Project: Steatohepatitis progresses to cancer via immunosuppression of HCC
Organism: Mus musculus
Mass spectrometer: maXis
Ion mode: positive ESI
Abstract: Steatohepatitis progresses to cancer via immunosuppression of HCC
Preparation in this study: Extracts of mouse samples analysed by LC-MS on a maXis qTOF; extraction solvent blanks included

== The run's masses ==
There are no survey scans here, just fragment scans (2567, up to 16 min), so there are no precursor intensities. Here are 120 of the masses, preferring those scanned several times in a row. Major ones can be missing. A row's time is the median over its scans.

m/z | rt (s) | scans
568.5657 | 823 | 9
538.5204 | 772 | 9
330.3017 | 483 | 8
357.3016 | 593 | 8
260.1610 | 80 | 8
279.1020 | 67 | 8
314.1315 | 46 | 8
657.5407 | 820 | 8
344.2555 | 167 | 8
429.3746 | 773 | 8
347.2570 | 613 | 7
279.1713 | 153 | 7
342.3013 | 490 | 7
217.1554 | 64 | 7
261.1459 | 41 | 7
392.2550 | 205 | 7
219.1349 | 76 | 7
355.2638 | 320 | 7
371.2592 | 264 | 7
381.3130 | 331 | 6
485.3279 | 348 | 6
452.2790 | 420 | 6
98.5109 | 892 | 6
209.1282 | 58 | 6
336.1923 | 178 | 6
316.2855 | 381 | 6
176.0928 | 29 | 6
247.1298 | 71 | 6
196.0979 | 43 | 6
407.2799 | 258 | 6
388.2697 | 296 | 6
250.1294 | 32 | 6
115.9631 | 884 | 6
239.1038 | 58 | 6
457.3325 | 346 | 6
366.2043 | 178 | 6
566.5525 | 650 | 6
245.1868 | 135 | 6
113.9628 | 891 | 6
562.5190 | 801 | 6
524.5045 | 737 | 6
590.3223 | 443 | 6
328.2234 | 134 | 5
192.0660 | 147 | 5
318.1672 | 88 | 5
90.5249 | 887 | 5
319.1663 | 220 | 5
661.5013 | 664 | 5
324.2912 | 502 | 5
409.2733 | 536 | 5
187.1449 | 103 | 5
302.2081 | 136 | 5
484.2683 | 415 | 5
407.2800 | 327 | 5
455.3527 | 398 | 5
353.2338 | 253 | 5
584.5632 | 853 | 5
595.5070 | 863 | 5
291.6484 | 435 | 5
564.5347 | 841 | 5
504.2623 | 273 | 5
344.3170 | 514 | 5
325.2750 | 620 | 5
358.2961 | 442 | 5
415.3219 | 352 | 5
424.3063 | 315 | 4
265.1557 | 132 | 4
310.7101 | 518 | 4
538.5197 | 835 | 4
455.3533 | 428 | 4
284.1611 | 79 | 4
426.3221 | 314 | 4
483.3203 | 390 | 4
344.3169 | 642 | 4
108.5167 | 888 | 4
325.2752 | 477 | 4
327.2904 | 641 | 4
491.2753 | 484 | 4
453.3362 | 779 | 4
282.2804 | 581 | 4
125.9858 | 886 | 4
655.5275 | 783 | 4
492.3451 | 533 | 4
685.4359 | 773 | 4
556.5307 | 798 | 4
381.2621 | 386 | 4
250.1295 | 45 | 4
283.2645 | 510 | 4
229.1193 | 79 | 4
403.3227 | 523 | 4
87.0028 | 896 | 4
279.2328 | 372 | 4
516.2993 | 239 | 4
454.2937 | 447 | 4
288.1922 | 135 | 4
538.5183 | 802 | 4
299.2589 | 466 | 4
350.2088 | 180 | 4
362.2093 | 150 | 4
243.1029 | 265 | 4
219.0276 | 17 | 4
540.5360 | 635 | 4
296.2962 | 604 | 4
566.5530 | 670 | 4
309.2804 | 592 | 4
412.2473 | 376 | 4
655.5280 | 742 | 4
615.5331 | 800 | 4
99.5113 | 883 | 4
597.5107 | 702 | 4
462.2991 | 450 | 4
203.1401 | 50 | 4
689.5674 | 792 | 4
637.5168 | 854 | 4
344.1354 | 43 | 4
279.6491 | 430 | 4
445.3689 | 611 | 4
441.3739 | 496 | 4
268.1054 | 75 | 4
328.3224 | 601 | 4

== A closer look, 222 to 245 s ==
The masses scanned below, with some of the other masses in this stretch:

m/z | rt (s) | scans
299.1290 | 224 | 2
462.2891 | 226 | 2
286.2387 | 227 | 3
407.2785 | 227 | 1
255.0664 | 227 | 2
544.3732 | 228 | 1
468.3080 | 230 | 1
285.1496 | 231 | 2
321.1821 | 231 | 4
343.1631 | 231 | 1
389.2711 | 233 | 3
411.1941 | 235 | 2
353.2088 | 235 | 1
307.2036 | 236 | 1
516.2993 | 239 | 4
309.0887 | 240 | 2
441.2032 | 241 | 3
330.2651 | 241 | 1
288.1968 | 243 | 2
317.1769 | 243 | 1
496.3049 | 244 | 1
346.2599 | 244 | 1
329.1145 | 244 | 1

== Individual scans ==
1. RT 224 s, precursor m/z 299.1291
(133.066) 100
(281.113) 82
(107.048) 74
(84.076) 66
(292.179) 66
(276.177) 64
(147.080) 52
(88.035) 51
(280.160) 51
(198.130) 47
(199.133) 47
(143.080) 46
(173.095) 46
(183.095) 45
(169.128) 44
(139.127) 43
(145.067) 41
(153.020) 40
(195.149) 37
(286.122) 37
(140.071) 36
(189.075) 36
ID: Ion formula probably C18H19O4+.

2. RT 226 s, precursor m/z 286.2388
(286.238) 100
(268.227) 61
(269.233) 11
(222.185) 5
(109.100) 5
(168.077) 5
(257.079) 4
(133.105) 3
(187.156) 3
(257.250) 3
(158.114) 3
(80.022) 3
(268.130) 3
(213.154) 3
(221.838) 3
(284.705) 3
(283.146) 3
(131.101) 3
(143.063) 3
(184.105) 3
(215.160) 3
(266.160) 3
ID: C16H32NO3+; most likely C16H31NO3 as [M+H]+. No structure assigned.
Assigned peaks: 109.100 = C8H13+ | 222.185 = C14H24NO+ | 268.227 = C16H30NO2+ loss of H2O | 286.238 = C16H32NO3+ (precursor)

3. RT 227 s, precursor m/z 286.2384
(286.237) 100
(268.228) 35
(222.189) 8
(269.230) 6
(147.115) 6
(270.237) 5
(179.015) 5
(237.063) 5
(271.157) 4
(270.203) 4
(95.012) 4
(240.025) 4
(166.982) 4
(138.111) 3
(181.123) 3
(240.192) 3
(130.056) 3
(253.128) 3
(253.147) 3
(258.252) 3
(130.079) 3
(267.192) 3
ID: Ion formula probably C16H32NO3+.

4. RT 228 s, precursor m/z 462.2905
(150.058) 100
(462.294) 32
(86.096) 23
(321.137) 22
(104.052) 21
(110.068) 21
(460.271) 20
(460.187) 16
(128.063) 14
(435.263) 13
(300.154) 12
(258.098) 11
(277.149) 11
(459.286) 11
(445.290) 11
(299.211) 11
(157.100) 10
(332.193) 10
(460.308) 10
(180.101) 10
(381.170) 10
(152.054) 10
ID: Low-mass fragments fit 86.096 C5H12N+. Tentative formulas, best first: C23H44NO6S+ 0.33.

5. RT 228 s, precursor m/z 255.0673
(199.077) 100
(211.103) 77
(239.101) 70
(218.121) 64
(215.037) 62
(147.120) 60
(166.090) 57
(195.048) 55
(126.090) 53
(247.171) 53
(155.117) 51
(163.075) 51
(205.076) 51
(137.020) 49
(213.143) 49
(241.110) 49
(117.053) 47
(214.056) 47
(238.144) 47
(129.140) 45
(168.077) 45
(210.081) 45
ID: Ion formula probably C15H11O4+. This scan alone may not settle the call.

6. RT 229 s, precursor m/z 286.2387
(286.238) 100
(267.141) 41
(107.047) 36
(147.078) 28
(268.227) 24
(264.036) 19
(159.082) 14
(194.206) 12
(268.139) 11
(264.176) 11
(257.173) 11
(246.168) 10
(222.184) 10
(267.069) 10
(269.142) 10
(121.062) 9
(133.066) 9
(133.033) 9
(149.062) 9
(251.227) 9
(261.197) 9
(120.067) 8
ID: Ion formula probably C16H32NO3+. Some main peaks are unassigned, so the spectrum may be mixed.

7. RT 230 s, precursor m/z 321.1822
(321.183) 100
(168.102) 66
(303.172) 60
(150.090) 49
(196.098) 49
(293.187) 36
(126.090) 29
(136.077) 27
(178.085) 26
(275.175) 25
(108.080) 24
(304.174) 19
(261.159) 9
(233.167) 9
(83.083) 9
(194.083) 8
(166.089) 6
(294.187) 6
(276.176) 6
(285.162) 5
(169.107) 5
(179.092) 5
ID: C17H25N2O4+; most likely C17H24N2O4 as [M+H]+. No structure assigned.
Assigned peaks: 108.080 = C7H10N+ | 126.090 = C7H12NO+ | 136.077 = C8H10NO+ | 150.090 = C9H12NO+ | 168.102 = C9H14NO2+ | 178.085 = C10H12NO2+ | 196.098 = C10H14NO3+ | 261.159 = C15H21N2O2+ loss of C2H4O2 | 275.175 = C16H23N2O2+ loss of CH2O2 | 293.187 = C16H25N2O3+ loss of CO | 303.172 = C17H23N2O3+ loss of H2O | 321.183 = C17H25N2O4+ (precursor)

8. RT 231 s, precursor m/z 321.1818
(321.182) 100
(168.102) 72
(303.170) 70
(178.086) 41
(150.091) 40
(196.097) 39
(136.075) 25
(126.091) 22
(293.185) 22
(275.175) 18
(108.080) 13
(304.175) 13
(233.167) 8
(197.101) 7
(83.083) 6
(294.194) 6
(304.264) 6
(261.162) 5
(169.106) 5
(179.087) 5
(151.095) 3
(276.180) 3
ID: C17H25N2O4+; most likely C17H24N2O4 as [M+H]+. No structure assigned.
Assigned peaks: 108.080 = C7H10N+ | 126.091 = C7H12NO+ | 136.075 = C8H10NO+ | 150.091 = C9H12NO+ | 168.102 = C9H14NO2+ | 178.086 = C10H12NO2+ | 196.097 = C10H14NO3+ | 261.162 = C15H21N2O2+ loss of C2H4O2 | 275.175 = C16H23N2O2+ loss of CH2O2 | 293.185 = C16H25N2O3+ loss of CO | 303.170 = C17H23N2O3+ loss of H2O | 321.182 = C17H25N2O4+ (precursor)

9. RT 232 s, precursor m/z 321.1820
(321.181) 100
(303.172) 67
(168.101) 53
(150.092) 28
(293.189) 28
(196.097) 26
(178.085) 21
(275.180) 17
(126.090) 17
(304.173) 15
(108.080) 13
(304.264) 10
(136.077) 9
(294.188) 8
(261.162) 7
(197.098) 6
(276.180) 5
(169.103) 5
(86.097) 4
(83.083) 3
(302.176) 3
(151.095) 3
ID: C17H25N2O4+; most likely C17H24N2O4 as [M+H]+. No structure assigned.
Assigned peaks: 86.097 = C5H12N+ | 108.080 = C7H10N+ | 126.090 = C7H12NO+ | 150.092 = C9H12NO+ | 168.101 = C9H14NO2+ | 178.085 = C10H12NO2+ | 196.097 = C10H14NO3+ | 261.162 = C15H21N2O2+ loss of C2H4O2 | 303.172 = C17H23N2O3+ loss of H2O | 321.181 = C17H25N2O4+ (precursor)

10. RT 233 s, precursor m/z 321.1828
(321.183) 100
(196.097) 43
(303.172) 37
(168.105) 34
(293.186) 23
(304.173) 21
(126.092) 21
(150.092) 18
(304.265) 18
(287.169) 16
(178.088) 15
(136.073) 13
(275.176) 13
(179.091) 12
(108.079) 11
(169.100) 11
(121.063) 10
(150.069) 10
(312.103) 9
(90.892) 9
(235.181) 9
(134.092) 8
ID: C17H25N2O4+; most likely C17H24N2O4 as [M+H]+. No structure assigned. This scan alone may not settle the call.
Assigned peaks: 108.079 = C7H10N+ | 126.092 = C7H12NO+ | 150.092 = C9H12NO+ | 169.100 = C13H13+ | 196.097 = C10H14NO3+ | 235.181 = C14H23N2O+ loss of C3H2O3 | 275.176 = C16H23N2O2+ loss of CH2O2 | 293.186 = C16H25N2O3+ loss of CO | 303.172 = C17H23N2O3+ loss of H2O | 321.183 = C17H25N2O4+ (precursor)

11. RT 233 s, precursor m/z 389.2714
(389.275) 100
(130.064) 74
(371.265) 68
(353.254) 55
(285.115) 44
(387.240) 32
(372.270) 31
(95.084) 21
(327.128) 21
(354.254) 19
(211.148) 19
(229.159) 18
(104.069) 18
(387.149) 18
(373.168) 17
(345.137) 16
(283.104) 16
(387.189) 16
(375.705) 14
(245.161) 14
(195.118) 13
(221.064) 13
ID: No confident match or formula.

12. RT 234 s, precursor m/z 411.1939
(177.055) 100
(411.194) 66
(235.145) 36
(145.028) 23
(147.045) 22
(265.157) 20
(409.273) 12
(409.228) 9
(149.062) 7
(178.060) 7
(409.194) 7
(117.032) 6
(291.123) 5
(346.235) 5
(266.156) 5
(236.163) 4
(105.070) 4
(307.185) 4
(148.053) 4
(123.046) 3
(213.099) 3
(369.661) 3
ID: [M+H]+ of C23H26N2O5; best candidate, uncertain: COc1cc(C=CC(=O)NCCCCNC(=O)C=Cc2ccc(O)cc2)ccc1O. Class: Cinnamic acids and derivatives.
Structure candidates for C23H26N2O5 [M+H]+, most likely first: 70% COc1cc(C=CC(=O)NCCCCNC(=O)C=Cc2ccc(O)cc2)ccc1O | 4% Coumaroyl feruloylputrescine, COc1cc(C=CC(=O)N(CCCCN)C(=O)C=Cc2ccc(O)cc2)ccc1O | 26% none of these
Assigned peaks: 117.032 = C8H5O+ | 145.028 = C9H5O2+ | 177.055 = C10H9O3+ | 235.145 = C13H19N2O2+ | 265.157 = C19H21O+ | 291.123 = C16H19O5+ | 411.194 = C23H27N2O5+ (precursor)

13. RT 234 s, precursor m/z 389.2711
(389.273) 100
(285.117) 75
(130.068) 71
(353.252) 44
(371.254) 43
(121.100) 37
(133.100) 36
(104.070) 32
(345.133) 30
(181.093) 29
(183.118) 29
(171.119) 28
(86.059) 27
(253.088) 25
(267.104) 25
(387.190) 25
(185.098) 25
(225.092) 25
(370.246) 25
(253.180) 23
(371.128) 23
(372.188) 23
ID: Low-mass fragments fit 104.070 C4H10NO2+.

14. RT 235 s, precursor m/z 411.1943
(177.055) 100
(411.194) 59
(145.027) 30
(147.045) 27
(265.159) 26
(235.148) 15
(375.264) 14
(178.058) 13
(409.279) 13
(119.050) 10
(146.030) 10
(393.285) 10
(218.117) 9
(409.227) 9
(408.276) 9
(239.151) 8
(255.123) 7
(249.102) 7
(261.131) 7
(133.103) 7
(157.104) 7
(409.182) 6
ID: C23H27N2O5+; most likely C23H26N2O5 as [M+H]+. No structure assigned.
Structure candidates for C23H26N2O5 [M+H]+, most likely first: 38% COc1cc(C=CC(=O)NCCCCNC(=O)C=Cc2ccc(O)cc2)ccc1O | 9% COc1ccc(C=CC(=O)NCCCCNC(=O)C=Cc2cccc(O)c2)cc1O | 4% Coumaroyl feruloylputrescine, COc1cc(C=CC(=O)N(CCCCN)C(=O)C=Cc2ccc(O)cc2)ccc1O | 49% none of these
Assigned peaks: 119.050 = C8H7O+ | 145.027 = C9H5O2+ | 147.045 = C9H7O2+ | 177.055 = C10H9O3+ | 218.117 = C13H16NO2+ | 235.148 = C18H19+ | 249.102 = C16H13N2O+ | 255.123 = C13H19O5+ | 265.159 = C19H21O+ | 411.194 = C23H27N2O5+ (precursor)

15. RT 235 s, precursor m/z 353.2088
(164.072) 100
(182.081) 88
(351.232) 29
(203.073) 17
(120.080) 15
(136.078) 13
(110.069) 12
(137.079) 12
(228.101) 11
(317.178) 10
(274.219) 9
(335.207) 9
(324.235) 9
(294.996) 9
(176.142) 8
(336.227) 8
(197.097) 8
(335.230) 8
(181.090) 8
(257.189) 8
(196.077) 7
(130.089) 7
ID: Ion formula probably C18H29N2O5+.
Assigned peaks: 120.080 = C8H10N+ | 164.072 = C9H10NO2+ | 176.142 = C12H18N+ | 182.081 = C9H12NO3+

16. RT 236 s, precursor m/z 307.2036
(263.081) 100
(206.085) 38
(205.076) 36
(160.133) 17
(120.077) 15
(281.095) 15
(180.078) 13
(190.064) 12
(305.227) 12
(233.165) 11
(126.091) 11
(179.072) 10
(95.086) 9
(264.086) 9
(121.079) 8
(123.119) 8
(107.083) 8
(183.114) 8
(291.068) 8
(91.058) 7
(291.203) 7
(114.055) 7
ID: Ion formula probably C17H27N2O3+. This scan alone may not settle the call. Some main peaks are unassigned, so the spectrum may be mixed.

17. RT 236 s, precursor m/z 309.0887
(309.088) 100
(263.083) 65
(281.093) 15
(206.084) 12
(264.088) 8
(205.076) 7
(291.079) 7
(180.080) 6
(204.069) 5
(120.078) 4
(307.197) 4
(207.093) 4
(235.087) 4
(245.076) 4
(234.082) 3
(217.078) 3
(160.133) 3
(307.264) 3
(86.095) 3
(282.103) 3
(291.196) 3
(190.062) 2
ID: Likely Flazin, O=C(O)c1cc2c([nH]c3ccccc32)c(-c2ccc(CO)o2)n1 (C17H12N2O4, [M+H]+).
Structure candidates for C17H12N2O4 [M+H]+, most likely first: 78% Flazin, O=C(O)c1cc2c([nH]c3ccccc32)c(-c2ccc(CO)o2)n1 | 22% none of these
Assigned peaks: 180.080 = C13H10N+ | 205.076 = C14H9N2+ | 207.093 = C14H11N2+ | 235.087 = C15H11N2O+ loss of C2H2O3 | 263.083 = C16H11N2O2+ loss of CH2O2 | 281.093 = C16H13N2O3+ loss of CO | 309.088 = C17H13N2O4+ (precursor)

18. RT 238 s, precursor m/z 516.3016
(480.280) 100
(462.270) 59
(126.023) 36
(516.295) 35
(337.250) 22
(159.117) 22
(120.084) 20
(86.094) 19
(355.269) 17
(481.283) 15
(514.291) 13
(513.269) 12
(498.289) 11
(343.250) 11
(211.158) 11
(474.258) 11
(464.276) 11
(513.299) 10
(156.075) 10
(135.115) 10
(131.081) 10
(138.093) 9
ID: C26H46NO7S+; most likely C26H45NO7S as [M+H]+. No structure assigned.
Structure candidates for C26H45NO7S [M+H]+, most likely first: 14% taurohyocholic acid, CC(CCC(=O)NCCS(=O)(=O)O)C1CCC2C3C(O)C(O)C4CC(O)CCC4(C)C3CCC12C | 5% CC(CCC(=O)NCCS(=O)(=O)O)C1CCC2C3(O)CCC4CC(O)CCC4(C)C3CC(O)C12C | 81% none of these
Assigned peaks: 120.084 = C5H14NS+ | 126.023 = C2H8NO3S+ | 159.117 = C12H15+ | 337.250 = C24H33O+ | 343.250 = C19H35O5+ | 462.270 = C26H40NO4S+ loss of 3 H2O | 480.280 = C26H42NO5S+ loss of 2 H2O | 498.289 = C26H44NO6S+ loss of H2O | 516.295 = C26H46NO7S+ (precursor)

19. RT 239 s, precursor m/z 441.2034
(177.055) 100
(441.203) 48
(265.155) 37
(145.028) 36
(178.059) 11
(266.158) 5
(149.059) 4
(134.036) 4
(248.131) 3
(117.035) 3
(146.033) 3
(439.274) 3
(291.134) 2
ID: [M+H]+, C24H28N2O6, COc1cc(C=CC(=O)NCCCCNC(=O)C=Cc2ccc(O)c(OC)c2)ccc1O, Diferuloyl putrescine [level 2].
Assigned peaks: 117.035 = C8H5O+ | 145.028 = C9H5O2+ | 149.059 = C9H9O2+ (piece *C=Cc1ccc(O)c(OC)c1) | 177.055 = C10H9O3+ feruloyl acylium | 265.155 = C14H21N2O3+ (piece *NCCCCNC(=O)C=Cc1ccc(O)c(OC)c1) | 291.134 = C15H19N2O4+ (piece *C(=O)NCCCCNC(=O)C=Cc1ccc(O)c(OC)c1) | 441.203 = C24H29N2O6+ (precursor)

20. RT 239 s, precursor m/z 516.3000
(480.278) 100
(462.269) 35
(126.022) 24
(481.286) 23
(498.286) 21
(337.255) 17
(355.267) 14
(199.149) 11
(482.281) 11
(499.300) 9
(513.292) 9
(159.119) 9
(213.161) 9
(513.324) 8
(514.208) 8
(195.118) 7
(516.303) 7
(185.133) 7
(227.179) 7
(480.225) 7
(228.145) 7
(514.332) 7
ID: [M+H]+ of C26H45NO7S; best candidate, uncertain: taurohyocholic acid, CC(CCC(=O)NCCS(=O)(=O)O)C1CCC2C3C(O)C(O)C4CC(O)CCC4(C)C3CCC12C. Class: Steroids and steroid derivatives.
Structure candidates for C26H45NO7S [M+H]+, most likely first: 53% taurohyocholic acid, CC(CCC(=O)NCCS(=O)(=O)O)C1CCC2C3C(O)C(O)C4CC(O)CCC4(C)C3CCC12C | 7% CC(CCC(=O)NCCS(=O)(=O)O)C1CCC2C3CC(O)C4CC(O)CCC4(C)C3CC(O)C12C | 5% CC(CCC(=O)NCCS(=O)(=O)O)C1CCC2C3(O)CCC4CC(O)CCC4(C)C3CC(O)C12C | 35% none of these
Assigned peaks: 126.022 = C2H8NO3S+ | 185.133 = C14H17+ | 195.118 = C15H15+ | 199.149 = C15H19+ | 227.179 = C17H23+ | 355.267 = C21H39O2S+ | 462.269 = C26H40NO4S+ loss of 3 H2O | 480.278 = C26H42NO5S+ loss of 2 H2O | 498.286 = C26H44NO6S+ loss of H2O | 516.303 = C26H46NO7S+ (precursor)

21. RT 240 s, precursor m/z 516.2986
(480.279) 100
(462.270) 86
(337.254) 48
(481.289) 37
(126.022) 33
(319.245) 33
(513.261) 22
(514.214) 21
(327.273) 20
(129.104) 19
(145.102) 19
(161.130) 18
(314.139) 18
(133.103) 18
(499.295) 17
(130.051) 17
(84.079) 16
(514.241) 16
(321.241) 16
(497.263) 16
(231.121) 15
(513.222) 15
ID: C26H46NO7S+; most likely C26H45NO7S as [M+H]+. No structure assigned. Class: Steroids and steroid derivatives.
Structure candidates for C26H45NO7S [M+H]+, most likely first: 7% taurohyocholic acid, CC(CCC(=O)NCCS(=O)(=O)O)C1CCC2C3C(O)C(O)C4CC(O)CCC4(C)C3CCC12C | 5% CC(CC(O)C(=O)NCCS(=O)(=O)O)C1CCC2C3C(O)CC4CC(O)CCC4(C)C3CCC12C | 3% CC(CCC(=O)NCCS(=O)(=O)O)C1CCC2C3(O)CCC4CC(O)CCC4(C)C3CC(O)C12C | 85% none of these
Assigned peaks: 126.022 = C2H8NO3S+ | 130.051 = C5H8NO3+ | 145.102 = C11H13+ | 319.245 = C21H35S+ | 321.241 = C20H33O3+ | 327.273 = C20H39OS+ | 462.270 = C26H40NO4S+ loss of 3 H2O | 480.279 = C26H42NO5S+ loss of 2 H2O

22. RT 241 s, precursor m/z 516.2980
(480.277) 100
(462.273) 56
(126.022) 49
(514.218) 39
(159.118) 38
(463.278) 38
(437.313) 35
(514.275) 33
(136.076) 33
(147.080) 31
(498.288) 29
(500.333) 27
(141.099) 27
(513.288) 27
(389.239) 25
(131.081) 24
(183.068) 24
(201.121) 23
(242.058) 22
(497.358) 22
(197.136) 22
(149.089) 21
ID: Precursor loses H2O to 498.288, 2 H2O to 480.277. Low-mass fragments fit 136.076 C8H10NO+.

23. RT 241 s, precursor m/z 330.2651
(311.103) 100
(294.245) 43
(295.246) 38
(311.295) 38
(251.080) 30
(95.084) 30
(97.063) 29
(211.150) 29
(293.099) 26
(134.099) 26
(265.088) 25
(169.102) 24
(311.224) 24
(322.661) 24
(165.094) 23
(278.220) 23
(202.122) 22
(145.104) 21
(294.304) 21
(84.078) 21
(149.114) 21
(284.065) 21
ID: Ion formula probably C18H36NO4+. Some main peaks are unassigned, so the spectrum may be mixed.

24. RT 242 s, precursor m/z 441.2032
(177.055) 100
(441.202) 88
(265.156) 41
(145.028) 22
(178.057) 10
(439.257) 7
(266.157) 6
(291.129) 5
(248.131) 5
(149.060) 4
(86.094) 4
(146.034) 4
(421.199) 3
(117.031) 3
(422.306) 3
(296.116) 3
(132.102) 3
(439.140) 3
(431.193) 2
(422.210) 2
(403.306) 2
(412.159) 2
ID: Diferuloyl putrescine, COc1cc(C=CC(=O)NCCCCNC(=O)C=Cc2ccc(O)c(OC)c2)ccc1O; C24H28N2O6, [M+H]+. No standard was run. Class: Cinnamic acids and derivatives.
Structure candidates for C24H28N2O6 [M+H]+, most likely first: 91% Diferuloyl putrescine, COc1cc(C=CC(=O)NCCCCNC(=O)C=Cc2ccc(O)c(OC)c2)ccc1O | 9% none of these
Assigned peaks: 145.028 = C9H5O2+ | 149.060 = C9H9O2+ (piece *C=Cc1ccc(O)c(OC)c1) | 177.055 = C10H9O3+ feruloyl acylium | 265.156 = C14H21N2O3+ (piece *NCCCCNC(=O)C=Cc1ccc(O)c(OC)c1) | 441.202 = C24H29N2O6+ (precursor)

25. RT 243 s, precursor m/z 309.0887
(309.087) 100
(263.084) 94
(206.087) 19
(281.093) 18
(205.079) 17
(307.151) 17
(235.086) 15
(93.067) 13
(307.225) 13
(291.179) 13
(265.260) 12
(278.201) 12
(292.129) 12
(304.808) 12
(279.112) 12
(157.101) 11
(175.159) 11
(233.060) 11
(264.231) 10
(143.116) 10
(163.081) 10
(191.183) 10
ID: Ion formula probably C17H13N2O4+.

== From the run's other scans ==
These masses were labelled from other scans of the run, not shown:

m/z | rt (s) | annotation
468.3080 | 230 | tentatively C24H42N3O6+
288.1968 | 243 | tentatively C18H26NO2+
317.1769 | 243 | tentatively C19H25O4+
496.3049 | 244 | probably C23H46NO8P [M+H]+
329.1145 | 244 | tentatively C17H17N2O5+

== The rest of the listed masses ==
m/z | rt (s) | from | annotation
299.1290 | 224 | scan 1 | tentatively C18H19O4+
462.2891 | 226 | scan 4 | unknown
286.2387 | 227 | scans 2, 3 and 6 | probably C16H31NO3 [M+H]+
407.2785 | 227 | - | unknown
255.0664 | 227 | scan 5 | tentatively C15H11O4+
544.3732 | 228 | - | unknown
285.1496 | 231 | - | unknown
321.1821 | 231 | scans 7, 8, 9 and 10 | probably C17H24N2O4 [M+H]+
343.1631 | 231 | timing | probably [M+Na]+ of the molecule that gives 321.1821 (C17H24N2O4)
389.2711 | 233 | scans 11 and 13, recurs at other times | unknown (perhaps background, or a peak's tail)
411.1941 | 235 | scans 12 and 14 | tentatively COc1cc(C=CC(=O)NCCCCNC(=O)C=Cc2ccc(O)cc2)ccc1O, C23H26N2O5 [M+H]+
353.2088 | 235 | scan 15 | tentatively C18H29N2O5+
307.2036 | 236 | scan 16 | tentatively C17H27N2O3+ (the spectrum may be mixed)
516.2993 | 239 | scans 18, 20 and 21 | tentatively taurohyocholic acid, C26H45NO7S [M+H]+
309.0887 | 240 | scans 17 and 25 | likely Flazin, C17H12N2O4 [M+H]+
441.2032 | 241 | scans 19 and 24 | putatively Diferuloyl putrescine, C24H28N2O6 [M+H]+
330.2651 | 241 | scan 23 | tentatively C18H36NO4+ (the spectrum may be mixed)
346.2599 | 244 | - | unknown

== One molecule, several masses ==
- At 231 s, 2 masses probably come from one molecule, C17H24N2O4: 321.1821 [M+H]+ and 343.1631 [M+Na]+.